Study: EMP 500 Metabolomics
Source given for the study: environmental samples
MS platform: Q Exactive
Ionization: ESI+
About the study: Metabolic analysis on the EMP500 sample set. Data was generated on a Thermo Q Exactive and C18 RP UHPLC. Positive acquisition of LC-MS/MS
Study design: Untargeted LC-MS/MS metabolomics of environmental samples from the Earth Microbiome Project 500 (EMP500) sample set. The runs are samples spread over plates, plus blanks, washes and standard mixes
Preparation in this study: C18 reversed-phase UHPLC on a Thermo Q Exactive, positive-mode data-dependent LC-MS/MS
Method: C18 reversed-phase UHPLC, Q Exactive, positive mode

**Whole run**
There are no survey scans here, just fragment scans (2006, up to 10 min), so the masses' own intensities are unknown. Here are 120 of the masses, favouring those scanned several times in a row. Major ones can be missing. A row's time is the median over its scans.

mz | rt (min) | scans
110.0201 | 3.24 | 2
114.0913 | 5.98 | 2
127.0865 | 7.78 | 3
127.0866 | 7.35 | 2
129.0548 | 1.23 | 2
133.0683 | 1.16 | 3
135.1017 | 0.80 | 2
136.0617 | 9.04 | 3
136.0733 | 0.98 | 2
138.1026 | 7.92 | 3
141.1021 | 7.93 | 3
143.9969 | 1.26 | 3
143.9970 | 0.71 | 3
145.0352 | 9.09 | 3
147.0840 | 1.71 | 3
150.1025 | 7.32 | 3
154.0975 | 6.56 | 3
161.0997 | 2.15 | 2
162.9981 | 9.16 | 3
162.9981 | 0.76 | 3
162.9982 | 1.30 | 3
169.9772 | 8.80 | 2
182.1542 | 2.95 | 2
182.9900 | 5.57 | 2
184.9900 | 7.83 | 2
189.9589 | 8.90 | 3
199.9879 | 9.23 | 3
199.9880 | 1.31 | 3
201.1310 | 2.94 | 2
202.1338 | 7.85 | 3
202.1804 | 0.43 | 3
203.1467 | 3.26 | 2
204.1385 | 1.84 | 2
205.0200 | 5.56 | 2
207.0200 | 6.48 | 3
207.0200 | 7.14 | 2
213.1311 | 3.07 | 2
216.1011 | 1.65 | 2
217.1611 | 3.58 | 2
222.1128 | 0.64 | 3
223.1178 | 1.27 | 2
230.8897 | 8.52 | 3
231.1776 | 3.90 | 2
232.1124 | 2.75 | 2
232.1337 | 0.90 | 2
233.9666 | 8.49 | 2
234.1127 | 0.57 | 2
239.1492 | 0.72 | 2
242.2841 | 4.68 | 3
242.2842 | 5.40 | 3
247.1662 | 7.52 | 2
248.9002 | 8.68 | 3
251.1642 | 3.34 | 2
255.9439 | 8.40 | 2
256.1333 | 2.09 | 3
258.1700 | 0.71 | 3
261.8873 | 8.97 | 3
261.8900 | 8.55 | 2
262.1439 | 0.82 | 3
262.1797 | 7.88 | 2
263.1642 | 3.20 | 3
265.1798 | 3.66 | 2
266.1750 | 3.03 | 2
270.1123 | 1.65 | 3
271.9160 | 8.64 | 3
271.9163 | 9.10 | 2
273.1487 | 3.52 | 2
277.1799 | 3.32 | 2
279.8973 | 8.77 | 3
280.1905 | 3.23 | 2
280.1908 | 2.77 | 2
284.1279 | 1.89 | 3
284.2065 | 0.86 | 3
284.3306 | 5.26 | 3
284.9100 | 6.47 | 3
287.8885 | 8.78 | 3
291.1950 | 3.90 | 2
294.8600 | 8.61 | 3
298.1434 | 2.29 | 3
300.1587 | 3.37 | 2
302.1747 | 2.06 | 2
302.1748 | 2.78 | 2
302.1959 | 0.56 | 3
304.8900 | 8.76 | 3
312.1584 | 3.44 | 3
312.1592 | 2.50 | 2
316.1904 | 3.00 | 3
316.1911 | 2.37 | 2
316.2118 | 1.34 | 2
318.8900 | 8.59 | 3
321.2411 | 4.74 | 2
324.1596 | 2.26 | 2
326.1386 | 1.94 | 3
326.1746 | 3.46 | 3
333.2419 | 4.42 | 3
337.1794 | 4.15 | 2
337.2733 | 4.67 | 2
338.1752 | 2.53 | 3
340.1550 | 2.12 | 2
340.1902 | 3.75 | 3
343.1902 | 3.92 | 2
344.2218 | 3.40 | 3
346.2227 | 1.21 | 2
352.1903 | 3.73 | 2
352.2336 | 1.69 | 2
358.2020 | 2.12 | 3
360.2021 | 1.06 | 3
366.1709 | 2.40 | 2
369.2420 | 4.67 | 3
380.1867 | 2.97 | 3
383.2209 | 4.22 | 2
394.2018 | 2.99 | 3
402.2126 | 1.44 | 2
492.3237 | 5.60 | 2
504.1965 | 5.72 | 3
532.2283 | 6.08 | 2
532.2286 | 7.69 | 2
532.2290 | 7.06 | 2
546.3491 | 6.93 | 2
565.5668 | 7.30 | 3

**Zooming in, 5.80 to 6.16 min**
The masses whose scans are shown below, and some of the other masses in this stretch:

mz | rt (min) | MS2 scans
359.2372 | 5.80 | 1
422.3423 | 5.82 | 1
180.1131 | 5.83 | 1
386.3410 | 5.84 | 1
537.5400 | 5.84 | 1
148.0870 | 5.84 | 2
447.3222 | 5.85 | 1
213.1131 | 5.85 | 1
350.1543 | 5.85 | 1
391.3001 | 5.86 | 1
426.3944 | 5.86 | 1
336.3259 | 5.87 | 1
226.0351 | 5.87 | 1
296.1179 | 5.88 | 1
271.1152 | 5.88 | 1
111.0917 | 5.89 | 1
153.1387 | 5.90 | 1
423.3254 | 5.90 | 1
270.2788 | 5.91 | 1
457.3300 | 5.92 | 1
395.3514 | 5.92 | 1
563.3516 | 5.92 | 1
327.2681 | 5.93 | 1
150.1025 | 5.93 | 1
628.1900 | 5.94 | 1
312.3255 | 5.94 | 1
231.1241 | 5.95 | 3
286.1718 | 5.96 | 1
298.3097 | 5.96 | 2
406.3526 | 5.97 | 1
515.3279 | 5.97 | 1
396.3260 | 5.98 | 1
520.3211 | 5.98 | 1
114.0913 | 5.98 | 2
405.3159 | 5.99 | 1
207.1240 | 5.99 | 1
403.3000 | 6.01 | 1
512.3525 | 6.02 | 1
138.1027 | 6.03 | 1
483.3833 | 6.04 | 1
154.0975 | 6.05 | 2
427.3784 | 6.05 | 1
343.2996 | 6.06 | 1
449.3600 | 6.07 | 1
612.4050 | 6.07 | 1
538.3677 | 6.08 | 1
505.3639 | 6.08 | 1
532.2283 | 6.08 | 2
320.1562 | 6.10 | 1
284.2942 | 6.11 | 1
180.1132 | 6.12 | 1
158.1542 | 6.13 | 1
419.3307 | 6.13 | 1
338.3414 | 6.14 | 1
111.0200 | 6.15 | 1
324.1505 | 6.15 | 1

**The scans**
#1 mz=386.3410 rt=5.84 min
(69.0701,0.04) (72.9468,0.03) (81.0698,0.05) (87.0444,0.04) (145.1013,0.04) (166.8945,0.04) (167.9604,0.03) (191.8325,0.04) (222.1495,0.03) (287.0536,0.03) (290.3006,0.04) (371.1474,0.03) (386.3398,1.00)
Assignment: Ion formula probably C26H44NO+. A better scan would help confirm this.

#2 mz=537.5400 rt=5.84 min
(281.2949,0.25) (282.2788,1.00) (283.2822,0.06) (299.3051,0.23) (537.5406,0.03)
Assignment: Likely N-[2-(hexadecanoylamino)ethyl]hexadecanamide, CCCCCCCCCCCCCCCC(=O)NCCNC(=O)CCCCCCCCCCCCCCC or a close isomer (C34H68N2O2, [M+H]+).
Annotated peaks:
537.5406 C34H69N2O2+ precursor
299.3051 C18H39N2O+
282.2788 C18H36NO+
281.2949 C18H37N2+

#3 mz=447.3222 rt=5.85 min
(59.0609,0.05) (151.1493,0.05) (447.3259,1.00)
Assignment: Ion formula probably C26H48KO3+. Another ion of the same compound would help confirm this.
Annotated peaks:
447.3259 C26H48KO3+ precursor
151.1493 C11H19+

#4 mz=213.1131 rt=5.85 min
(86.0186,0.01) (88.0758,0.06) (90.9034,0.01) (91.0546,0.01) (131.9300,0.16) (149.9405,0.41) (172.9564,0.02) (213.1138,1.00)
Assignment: Reads as inorganic or metal-containing ion.

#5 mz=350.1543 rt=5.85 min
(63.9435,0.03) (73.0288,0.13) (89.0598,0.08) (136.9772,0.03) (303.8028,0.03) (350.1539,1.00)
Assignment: Low-mass fragments fit 89.0598 C4H9O2+, 73.0288 C3H5O2+. Often a marker: 89.0598 (polyethylene glycol unit); isomers are possible. No confident formula. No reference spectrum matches.

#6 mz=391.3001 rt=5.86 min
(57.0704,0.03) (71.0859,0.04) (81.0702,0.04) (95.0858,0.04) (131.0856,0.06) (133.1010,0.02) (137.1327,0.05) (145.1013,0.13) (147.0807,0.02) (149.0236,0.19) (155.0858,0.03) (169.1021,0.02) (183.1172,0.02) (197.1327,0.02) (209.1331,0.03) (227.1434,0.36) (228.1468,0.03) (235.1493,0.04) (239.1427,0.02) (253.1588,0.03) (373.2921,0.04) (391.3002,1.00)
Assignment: Ion formula probably C28H39O+.
Annotated peaks:
391.3002 C28H39O+ precursor
253.1588 C18H21O+
239.1427 C17H19O+
235.1493 C18H19+
227.1434 C16H19O+
209.1331 C16H17+
197.1327 C15H17+
183.1172 C14H15+
169.1021 C13H13+
155.0858 C12H11+
147.0807 C10H11O+
145.1013 C11H13+
137.1327 C10H17+
133.1010 C10H13+
131.0856 C10H11+
95.0858 C7H11+
81.0702 C6H9+
71.0859 C5H11+
57.0704 C4H9+

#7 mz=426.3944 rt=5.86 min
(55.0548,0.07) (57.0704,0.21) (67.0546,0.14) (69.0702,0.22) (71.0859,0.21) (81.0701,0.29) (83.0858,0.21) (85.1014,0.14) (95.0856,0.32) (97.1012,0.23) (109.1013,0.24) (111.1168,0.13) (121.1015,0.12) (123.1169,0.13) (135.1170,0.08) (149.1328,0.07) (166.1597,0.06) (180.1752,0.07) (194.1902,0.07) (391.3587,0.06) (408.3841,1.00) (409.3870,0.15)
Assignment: Likely formula C26H51NO3 ([M+H]+, ion C26H52NO3+).
Annotated peaks:
408.3841 C26H50NO2+
391.3587 C26H47O2+
194.1902 C13H24N+
180.1752 C12H22N+
166.1597 C11H20N+
149.1328 C11H17+
135.1170 C10H15+
123.1169 C9H15+
121.1015 C9H13+
111.1168 C8H15+
109.1013 C8H13+
97.1012 C7H13+
95.0856 C7H11+
85.1014 C6H13+
83.0858 C6H11+
81.0701 C6H9+
71.0859 C5H11+
69.0702 C5H9+
67.0546 C5H7+
57.0704 C4H9+
55.0548 C4H7+

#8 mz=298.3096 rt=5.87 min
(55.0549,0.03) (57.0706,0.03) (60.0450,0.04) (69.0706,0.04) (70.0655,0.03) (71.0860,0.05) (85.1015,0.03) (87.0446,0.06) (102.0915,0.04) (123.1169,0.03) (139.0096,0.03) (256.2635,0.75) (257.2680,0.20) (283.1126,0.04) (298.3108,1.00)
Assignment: Likely formula C19H39NO ([M+H]+, ion C19H40NO+).
Annotated peaks:
298.3108 C19H40NO+ precursor
256.2635 C16H34NO+
123.1169 C9H15+
102.0915 C5H12NO+
71.0860 C5H11+
70.0655 C4H8N+
69.0706 C5H9+
60.0450 C2H6NO+
55.0549 C4H7+

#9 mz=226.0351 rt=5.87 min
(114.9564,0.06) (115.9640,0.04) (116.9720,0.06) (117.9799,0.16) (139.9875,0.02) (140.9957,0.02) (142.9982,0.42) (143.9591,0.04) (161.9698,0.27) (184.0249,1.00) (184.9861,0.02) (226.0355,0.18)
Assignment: Reads as inorganic or metal-containing ion. A better scan would help confirm this.

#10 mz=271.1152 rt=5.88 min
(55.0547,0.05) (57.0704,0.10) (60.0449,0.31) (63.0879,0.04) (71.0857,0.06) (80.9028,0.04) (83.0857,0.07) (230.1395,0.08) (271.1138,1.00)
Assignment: Reads as inorganic or metal-containing ion. A better scan would help confirm this.

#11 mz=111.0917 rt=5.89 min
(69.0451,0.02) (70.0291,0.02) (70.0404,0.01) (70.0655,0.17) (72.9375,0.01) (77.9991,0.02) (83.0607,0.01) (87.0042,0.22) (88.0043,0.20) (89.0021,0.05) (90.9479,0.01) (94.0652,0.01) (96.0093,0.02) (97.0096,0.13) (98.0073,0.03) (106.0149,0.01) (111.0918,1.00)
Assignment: Composition C6H11N2+; not identified further. A better scan would help confirm this.

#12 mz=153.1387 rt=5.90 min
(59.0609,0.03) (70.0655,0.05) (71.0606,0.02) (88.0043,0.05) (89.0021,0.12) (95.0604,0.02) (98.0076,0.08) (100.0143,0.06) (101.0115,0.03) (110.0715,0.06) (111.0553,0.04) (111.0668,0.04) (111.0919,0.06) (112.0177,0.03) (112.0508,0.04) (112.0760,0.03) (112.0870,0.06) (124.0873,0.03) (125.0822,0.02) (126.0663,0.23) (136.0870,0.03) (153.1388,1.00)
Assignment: Ion formula probably C9H17N2+. A better scan would help confirm this.

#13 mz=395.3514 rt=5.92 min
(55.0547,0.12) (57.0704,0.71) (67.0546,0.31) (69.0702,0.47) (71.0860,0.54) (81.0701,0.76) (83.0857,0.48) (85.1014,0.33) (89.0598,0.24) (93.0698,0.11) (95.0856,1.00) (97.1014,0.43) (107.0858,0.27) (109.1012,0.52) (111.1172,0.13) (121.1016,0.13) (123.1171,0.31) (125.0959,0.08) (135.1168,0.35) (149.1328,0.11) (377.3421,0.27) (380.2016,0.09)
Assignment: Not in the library, but it fragments like FA 22:1 offset by +56.0262 = +C3H4O. Formula C25H46O3, [M+H]+. The scaffold is a hypothesis.
Annotated peaks:
377.3421 C25H45O2+
149.1328 C11H17+
135.1168 C10H15+
125.0959 C8H13O+
123.1171 C9H15+
121.1016 C9H13+
111.1172 C8H15+
109.1012 C8H13+
107.0858 C8H11+
97.1014 C7H13+
95.0856 C7H11+
93.0698 C7H9+
85.1014 C6H13+
83.0857 C6H11+
81.0701 C6H9+
71.0860 C5H11+
69.0702 C5H9+
67.0546 C5H7+
57.0704 C4H9+
55.0547 C4H7+

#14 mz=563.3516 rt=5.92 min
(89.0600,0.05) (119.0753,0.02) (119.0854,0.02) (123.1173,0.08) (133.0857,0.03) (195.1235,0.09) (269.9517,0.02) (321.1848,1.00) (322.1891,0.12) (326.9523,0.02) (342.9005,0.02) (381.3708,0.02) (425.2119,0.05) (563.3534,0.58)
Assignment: Low-mass fragments fit 123.1173 C9H15+, 89.0600 C4H9O2+. Candidate ion formulas, none certain: C32H52O6P+, score 0.28. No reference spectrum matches.

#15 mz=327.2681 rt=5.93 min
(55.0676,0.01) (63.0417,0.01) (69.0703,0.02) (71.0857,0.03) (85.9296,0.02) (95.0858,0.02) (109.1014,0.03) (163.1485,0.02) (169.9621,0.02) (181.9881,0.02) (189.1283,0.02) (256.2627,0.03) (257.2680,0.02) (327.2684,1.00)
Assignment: Ion formula probably C23H35O+. Another ion of the same compound would help confirm this.

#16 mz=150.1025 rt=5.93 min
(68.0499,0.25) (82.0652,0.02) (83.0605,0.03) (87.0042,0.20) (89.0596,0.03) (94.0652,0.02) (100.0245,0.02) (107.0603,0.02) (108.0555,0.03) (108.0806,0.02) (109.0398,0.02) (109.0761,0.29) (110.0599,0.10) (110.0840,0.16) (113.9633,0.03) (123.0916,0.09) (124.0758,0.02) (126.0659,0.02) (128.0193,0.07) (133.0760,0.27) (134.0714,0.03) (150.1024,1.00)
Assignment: Composition C8H12N3+; not identified further.
Annotated peaks:
150.1024 C8H12N3+ precursor
134.0714 C7H8N3+
133.0760 C8H9N2+
123.0916 C7H11N2+
109.0761 C6H9N2+
108.0806 C7H10N+
108.0555 C5H6N3+
107.0603 C6H7N2+
94.0652 C6H8N+
83.0605 C4H7N2+
82.0652 C5H8N+
68.0499 C4H6N+

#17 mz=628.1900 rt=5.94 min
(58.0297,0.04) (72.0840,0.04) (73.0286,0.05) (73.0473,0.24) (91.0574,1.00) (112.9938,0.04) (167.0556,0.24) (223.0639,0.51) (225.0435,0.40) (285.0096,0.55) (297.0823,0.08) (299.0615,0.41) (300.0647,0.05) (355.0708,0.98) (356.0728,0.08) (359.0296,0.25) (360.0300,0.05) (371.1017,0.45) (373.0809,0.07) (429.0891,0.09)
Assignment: Reads as siloxane background ion.

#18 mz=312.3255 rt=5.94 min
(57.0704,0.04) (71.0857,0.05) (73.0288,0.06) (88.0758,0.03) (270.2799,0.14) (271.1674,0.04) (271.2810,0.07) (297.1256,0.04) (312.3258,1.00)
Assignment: Ion formula probably C20H42NO+.
Annotated peaks:
312.3258 C20H42NO+ precursor
270.2799 C17H36NO+
88.0758 C4H10NO+
71.0857 C5H11+
57.0704 C4H9+

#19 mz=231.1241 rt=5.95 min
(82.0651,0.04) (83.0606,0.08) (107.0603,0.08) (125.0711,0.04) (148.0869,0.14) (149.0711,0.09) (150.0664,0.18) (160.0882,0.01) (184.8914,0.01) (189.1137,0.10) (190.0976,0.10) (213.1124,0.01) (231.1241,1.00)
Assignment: Composition C12H15N4O+; not identified further.
Annotated peaks:
231.1241 C12H15N4O+ precursor
213.1124 C12H13N4+
190.0976 C10H12N3O+
189.1137 C10H13N4+
150.0664 C7H8N3O+
149.0711 C8H9N2O+
148.0869 C8H10N3+
125.0711 C6H9N2O+
107.0603 C6H7N2+
83.0606 C4H7N2+
82.0651 C5H8N+

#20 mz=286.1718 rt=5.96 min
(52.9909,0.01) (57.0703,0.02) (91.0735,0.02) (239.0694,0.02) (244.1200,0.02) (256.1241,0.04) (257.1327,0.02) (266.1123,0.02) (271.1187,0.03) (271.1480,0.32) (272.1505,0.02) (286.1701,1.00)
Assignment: Ion formula probably C17H21FN3+.
Annotated peaks:
286.1701 C17H21FN3+ precursor
271.1480 C16H18FN3+•
256.1241 C15H15FN3+
57.0703 C4H9+

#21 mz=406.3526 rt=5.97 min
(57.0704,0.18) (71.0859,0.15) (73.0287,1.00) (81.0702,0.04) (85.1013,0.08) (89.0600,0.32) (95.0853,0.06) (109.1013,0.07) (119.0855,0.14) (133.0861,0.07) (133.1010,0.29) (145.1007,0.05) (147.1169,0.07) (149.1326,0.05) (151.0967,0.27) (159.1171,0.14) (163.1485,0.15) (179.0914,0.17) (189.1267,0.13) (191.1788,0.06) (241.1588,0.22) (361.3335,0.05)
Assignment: Likely formula C22H44O5 ([M+NH4]+, ion C22H48NO5+).
Ranked candidates for C22H44O5 [M+NH4]+:
CCCCCCCCCCCCCCCOCCOCCOCCOC=O (in silico) 0.16
other 0.84
Annotated peaks:
361.3335 C21H45O4+
191.1788 C14H23+
189.1267 C13H17O+
179.0914 C7H15O5+
163.1485 C12H19+
159.1171 C12H15+
151.0967 C6H15O4+
149.1326 C11H17+
147.1169 C11H15+
145.1007 C11H13+
133.1010 C10H13+
119.0855 C9H11+
109.1013 C8H13+
95.0853 C7H11+
85.1013 C6H13+
81.0702 C6H9+
73.0287 C3H5O2+
71.0859 C5H11+
57.0704 C4H9+

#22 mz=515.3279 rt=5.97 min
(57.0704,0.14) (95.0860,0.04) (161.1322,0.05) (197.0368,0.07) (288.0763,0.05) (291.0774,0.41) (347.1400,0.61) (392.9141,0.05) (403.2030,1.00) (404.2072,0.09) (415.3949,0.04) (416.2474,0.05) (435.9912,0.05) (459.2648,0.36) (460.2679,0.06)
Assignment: Likely formula C31H47O4P ([M+H]+, ion C31H48O4P+).
Annotated peaks:
459.2648 C27H40O4P+
403.2030 C23H32O4P+
347.1400 C19H24O4P+
291.0774 C15H16O4P+
197.0368 C9H10O3P+
161.1322 C12H17+
57.0704 C4H9+

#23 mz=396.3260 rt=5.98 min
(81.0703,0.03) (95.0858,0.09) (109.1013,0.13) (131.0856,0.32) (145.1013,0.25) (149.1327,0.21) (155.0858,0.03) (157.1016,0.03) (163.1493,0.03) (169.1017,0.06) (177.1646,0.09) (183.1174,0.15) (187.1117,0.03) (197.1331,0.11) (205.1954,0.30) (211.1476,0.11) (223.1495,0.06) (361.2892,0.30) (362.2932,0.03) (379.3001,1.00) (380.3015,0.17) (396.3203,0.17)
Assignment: Composition C27H42NO+; not identified further.
Annotated peaks:
379.3001 C27H39O+
361.2892 C27H37+
223.1495 C17H19+
211.1476 C16H19+
205.1954 C15H25+
197.1331 C15H17+
183.1174 C14H15+
177.1646 C13H21+
169.1017 C13H13+
149.1327 C11H17+
145.1013 C11H13+
131.0856 C10H11+
109.1013 C8H13+
95.0858 C7H11+

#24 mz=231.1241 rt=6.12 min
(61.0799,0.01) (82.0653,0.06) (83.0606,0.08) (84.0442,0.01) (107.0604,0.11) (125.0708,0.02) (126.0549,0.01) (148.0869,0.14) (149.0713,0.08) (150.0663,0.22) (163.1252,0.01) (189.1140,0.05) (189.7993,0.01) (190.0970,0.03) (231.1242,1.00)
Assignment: Likely formula C12H14N4O ([M+H]+, ion C12H15N4O+).
Annotated peaks:
231.1242 C12H15N4O+ precursor
190.0970 C10H12N3O+
189.1140 C10H13N4+
150.0663 C7H8N3O+
149.0713 C8H9N2O+
148.0869 C8H10N3+
125.0708 C6H9N2O+
107.0604 C6H7N2+
84.0442 C4H6NO+
83.0606 C4H7N2+
82.0653 C5H8N+

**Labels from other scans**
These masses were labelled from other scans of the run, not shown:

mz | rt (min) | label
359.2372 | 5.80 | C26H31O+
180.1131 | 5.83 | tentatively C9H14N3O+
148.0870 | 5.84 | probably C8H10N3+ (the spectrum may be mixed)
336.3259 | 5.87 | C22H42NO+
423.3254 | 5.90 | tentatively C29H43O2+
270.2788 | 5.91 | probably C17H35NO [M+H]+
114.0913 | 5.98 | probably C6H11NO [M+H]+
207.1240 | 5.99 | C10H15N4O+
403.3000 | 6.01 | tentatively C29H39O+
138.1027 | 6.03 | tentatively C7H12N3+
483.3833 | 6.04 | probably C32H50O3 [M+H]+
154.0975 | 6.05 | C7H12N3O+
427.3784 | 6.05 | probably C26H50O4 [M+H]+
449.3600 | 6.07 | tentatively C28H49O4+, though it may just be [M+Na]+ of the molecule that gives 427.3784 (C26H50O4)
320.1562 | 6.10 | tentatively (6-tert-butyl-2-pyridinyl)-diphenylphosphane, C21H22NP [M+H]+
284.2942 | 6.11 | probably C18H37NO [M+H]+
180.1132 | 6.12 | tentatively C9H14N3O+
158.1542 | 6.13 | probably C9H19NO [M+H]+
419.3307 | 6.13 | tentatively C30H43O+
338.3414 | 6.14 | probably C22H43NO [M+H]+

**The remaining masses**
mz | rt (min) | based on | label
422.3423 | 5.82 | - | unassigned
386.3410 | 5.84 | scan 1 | tentatively C26H44NO+
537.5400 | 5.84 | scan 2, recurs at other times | likely N-[2-(hexadecanoylamino)ethyl]hexadecanamide or an isomer, C34H68N2O2 [M+H]+, usually a lab contaminant (perhaps background, or a peak's tail)
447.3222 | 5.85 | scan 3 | tentatively C26H48KO3+
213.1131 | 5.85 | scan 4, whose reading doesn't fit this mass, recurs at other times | unassigned (perhaps background, or a peak's tail)
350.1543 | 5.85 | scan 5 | unassigned
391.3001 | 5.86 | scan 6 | tentatively C28H39O+
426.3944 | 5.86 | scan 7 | probably C26H51NO3 [M+H]+
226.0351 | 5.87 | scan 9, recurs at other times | probably an inorganic or metal-containing ion (perhaps background, or a peak's tail)
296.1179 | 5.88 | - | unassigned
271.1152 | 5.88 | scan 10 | probably an inorganic or metal-containing ion
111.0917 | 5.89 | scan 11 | probably C6H11N2+
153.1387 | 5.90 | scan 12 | tentatively C9H17N2+
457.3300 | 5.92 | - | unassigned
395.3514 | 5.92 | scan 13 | probably C25H46O3 [M+H]+
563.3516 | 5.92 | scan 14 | unassigned
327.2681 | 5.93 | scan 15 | tentatively C23H35O+
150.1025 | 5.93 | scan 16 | C8H12N3+
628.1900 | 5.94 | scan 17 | probably a siloxane background ion
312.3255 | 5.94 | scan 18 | tentatively C20H42NO+
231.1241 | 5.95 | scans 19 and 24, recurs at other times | probably C12H14N4O [M+H]+ (perhaps background, or a peak's tail)
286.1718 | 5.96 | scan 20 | tentatively C17H21FN3+
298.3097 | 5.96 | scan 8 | probably C19H39NO [M+H]+
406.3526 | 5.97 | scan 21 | probably C22H44O5 [M+NH4]+
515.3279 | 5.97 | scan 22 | probably C31H47O4P [M+H]+
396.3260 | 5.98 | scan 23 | C27H42NO+
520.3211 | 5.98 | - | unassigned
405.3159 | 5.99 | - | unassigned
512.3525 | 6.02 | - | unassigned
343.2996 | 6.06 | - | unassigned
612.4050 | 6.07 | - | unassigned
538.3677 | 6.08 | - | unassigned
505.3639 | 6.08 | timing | probably [M+Na]+ of the molecule that gives 483.3833 (C32H50O3)
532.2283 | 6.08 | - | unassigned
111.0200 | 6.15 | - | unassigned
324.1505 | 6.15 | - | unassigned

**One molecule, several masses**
- At 6.04 min, 2 masses probably come from one molecule, C32H50O3: 483.3833 [M+H]+ and 505.3639 [M+Na]+.